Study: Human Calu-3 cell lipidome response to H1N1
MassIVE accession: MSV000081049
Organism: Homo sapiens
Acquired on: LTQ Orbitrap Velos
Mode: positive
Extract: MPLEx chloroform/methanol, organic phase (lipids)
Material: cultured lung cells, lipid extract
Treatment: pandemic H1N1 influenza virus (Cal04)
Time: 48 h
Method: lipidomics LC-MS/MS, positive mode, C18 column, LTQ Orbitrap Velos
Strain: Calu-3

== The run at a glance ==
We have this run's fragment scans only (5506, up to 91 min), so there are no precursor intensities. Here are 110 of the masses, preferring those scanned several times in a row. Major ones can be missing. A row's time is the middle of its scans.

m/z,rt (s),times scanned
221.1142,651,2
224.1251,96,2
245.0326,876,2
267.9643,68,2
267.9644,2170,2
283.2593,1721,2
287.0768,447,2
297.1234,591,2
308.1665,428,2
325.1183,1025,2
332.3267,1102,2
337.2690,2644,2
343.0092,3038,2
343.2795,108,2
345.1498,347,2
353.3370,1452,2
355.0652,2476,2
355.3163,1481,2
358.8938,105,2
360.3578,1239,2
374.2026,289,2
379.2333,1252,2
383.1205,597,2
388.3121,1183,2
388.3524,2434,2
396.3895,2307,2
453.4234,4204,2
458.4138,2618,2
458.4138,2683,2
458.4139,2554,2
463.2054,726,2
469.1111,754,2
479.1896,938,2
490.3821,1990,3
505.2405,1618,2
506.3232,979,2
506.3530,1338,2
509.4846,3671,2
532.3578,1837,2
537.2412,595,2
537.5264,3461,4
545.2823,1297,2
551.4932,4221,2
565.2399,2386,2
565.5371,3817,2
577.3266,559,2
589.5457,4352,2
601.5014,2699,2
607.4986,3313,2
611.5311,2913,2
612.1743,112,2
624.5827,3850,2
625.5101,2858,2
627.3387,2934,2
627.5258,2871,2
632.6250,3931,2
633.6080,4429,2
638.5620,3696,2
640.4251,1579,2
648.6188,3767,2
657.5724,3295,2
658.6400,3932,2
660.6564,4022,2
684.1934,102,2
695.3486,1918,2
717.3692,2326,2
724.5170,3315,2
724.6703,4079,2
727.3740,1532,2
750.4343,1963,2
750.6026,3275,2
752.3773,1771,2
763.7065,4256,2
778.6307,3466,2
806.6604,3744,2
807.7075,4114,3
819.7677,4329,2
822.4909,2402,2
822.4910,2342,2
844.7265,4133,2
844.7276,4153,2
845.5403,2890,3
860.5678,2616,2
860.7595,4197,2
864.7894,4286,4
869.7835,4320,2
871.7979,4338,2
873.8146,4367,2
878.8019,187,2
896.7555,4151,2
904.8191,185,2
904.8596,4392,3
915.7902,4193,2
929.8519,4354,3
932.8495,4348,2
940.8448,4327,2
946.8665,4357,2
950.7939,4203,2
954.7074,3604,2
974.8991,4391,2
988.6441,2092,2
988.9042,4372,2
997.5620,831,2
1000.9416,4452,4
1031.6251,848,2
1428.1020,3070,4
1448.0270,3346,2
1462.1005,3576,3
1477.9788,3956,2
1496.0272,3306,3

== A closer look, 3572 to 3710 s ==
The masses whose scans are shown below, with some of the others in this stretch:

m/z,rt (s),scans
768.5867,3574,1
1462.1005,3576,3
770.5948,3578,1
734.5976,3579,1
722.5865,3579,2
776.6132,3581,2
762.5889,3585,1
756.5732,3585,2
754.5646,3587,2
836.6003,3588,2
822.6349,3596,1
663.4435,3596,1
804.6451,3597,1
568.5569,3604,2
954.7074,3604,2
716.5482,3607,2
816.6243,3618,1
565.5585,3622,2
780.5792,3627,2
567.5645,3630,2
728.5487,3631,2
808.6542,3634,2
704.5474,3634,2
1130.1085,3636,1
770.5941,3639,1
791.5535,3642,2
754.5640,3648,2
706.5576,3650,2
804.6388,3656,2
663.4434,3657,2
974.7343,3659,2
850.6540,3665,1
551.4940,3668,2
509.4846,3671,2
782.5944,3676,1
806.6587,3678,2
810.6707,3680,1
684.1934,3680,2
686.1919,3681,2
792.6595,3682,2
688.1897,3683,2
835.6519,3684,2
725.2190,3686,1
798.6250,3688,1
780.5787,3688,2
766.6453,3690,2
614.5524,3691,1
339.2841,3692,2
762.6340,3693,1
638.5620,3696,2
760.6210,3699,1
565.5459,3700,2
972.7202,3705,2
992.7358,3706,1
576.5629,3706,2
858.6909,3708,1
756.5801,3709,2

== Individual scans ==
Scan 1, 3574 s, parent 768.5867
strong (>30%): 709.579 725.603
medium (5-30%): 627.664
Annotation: Best ion formula, uncertain: C42H84NNaO7P+. A better scan would help confirm this.

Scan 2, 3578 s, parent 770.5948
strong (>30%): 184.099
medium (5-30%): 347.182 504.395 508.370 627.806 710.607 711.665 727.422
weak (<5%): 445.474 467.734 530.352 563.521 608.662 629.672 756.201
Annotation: Best ion formula, uncertain: C42H84NNaO7P+. What was isolated is the M+2 isotope of that ion.

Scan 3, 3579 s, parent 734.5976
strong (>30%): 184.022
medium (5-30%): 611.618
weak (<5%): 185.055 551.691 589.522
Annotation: Best ion formula, uncertain: C41H83NO7P+. What was isolated is the M+2 isotope of that ion.

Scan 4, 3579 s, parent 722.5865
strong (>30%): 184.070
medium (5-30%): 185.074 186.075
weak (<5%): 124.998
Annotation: Best ion formula, uncertain: C40H83NO7P+. What was isolated is the M+2 isotope of that ion.

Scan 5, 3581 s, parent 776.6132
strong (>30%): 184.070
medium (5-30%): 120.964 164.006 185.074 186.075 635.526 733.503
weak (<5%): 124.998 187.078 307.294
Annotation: Best ion formula, uncertain: C43H87NO8P+. A better scan would help confirm this.

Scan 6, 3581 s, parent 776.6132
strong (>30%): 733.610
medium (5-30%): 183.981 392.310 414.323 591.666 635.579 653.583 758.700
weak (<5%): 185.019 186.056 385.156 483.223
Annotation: Probably PC 35:0, C43H86NO8P, as [M+H]+. A better scan would help confirm this.
Peaks: 414.323 C23H44NO5+; 733.610 C42H86O7P+ (loss of HNCO)

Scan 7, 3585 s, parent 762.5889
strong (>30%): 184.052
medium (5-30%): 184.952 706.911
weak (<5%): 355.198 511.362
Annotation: Best ion formula, uncertain: C45H80NO8+. A better scan would help confirm this.
Peaks: 184.052 C12H8O2+•

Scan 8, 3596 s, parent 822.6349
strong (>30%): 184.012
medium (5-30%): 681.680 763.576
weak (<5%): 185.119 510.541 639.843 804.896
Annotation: Best ion formula, uncertain: C48H89NO7P+. A better scan would help confirm this.

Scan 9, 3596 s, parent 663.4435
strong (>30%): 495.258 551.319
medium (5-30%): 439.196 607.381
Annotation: Precursor loses C4H8 to 607.381. Formula candidates: C38H63O9+ 0.15. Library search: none.

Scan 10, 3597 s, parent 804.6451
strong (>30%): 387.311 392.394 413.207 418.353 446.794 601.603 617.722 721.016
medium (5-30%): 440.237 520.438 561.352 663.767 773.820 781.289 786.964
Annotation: Best ion formula, uncertain: C45H91NO8P+. A better scan would help confirm this.

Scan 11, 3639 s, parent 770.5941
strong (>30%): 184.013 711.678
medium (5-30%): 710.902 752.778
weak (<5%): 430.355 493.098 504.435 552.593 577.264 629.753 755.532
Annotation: Best ion formula, uncertain: C42H84NNaO7P+. What was isolated is the M+2 isotope of that ion.

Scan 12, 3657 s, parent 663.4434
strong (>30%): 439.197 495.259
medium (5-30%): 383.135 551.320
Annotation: Formula candidates: C38H63O9+ 0.13. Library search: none.

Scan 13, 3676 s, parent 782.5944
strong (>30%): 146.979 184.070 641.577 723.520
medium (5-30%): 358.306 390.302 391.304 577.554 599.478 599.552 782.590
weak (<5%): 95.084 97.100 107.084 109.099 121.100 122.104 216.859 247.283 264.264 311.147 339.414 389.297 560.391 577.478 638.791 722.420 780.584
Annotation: Precursor loses C3H9N to 723.520, C2H8NO4P to 641.577. No confident formula. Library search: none.

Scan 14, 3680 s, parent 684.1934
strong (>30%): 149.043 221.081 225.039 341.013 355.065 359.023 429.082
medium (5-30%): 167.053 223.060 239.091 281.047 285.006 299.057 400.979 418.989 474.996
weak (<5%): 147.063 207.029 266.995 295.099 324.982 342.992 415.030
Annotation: Likely siloxane background ion.

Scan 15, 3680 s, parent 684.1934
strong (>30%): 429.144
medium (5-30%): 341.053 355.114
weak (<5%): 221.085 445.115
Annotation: Likely siloxane background ion. A better scan would help confirm this.

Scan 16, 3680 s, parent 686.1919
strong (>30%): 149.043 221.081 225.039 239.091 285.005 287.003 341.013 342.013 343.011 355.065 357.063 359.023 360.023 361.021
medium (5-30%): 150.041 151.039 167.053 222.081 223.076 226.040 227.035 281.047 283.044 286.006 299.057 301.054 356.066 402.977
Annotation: Likely siloxane background ion.

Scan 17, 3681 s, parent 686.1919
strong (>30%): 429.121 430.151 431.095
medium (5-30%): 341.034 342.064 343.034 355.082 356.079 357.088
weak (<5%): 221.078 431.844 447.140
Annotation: Best ion formula, uncertain: C29H36NO18+. A better scan would help confirm this.
Peaks: 341.034 C10H13O13+; 355.082 C19H15O7+; 430.151 C22H24NO8+; 431.095 C21H19O10+

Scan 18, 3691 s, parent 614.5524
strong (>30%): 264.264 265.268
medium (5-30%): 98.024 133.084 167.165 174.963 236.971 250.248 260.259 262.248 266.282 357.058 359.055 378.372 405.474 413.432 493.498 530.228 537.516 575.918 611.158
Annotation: Best ion formula, uncertain: C40H72NO3+.

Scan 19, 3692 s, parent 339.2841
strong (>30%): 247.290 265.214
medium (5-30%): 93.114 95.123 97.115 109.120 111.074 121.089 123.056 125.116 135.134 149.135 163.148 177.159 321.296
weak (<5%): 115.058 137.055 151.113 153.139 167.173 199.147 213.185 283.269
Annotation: Small ions: 163.148 C12H19+, 123.056 C6H7N2O+. No confident formula. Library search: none.

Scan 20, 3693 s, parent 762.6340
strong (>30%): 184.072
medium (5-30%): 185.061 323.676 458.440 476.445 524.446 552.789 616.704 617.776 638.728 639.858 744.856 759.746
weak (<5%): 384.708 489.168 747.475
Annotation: [M+H]+ of PC O-35:0, C43H88NO7P (rule-based lipid annotation).
Peaks: 524.446 C28H63NO5P+

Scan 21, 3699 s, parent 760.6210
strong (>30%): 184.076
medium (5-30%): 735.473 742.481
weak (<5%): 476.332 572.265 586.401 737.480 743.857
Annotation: Probably PC O-35:1, C43H86NO7P, as [M+H]+.
Peaks: 184.076 C12H10NO+

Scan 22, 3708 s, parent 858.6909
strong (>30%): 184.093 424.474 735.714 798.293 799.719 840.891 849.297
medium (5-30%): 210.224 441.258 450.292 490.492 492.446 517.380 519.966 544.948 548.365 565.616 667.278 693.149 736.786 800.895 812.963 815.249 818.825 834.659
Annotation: Best ion formula, uncertain: C49H97NO8P+. A better scan would help confirm this.

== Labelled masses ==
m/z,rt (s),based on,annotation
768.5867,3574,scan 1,tentatively C42H84NNaO7P+
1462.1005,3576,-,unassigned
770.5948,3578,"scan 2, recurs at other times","perhaps an isotope peak of C42H84NNaO7P+ (perhaps background, or a peak's tail)"
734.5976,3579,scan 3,perhaps an isotope peak of C41H83NO7P+
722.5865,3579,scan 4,perhaps an isotope peak of C40H83NO7P+
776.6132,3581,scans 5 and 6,"likely PC 35:0, C43H86NO8P [M+H]+"
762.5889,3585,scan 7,tentatively C45H80NO8+
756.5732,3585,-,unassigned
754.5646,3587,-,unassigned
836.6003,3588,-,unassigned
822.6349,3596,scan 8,tentatively C48H89NO7P+
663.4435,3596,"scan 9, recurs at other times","unassigned (perhaps background, or a peak's tail)"
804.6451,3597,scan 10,tentatively C45H91NO8P+
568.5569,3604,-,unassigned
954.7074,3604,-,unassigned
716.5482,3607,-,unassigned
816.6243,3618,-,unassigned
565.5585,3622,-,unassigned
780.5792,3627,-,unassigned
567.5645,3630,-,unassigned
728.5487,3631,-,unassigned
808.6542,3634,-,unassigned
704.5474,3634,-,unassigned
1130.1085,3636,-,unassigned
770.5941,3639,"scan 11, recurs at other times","perhaps an isotope peak of C42H84NNaO7P+ (perhaps background, or a peak's tail)"
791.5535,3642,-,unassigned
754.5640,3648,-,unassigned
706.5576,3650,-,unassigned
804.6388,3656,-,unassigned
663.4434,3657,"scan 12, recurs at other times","unassigned (perhaps background, or a peak's tail)"
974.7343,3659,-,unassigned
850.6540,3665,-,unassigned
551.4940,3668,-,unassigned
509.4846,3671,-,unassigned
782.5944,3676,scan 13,unassigned
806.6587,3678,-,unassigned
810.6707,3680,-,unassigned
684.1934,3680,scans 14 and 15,probably a siloxane background ion
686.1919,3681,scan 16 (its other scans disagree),probably a siloxane background ion
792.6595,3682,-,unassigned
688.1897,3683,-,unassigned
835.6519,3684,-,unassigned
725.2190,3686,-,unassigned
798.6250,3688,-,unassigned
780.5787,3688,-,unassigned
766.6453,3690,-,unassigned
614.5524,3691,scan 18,tentatively C40H72NO3+
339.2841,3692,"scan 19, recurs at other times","unassigned (perhaps background, or a peak's tail)"
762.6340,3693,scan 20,"PC O-35:0, C43H88NO7P [M+H]+"
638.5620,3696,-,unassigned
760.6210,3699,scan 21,"likely PC O-35:1, C43H86NO7P [M+H]+"
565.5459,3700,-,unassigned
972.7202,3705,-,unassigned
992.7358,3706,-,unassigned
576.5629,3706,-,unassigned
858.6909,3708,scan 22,tentatively C49H97NO8P+
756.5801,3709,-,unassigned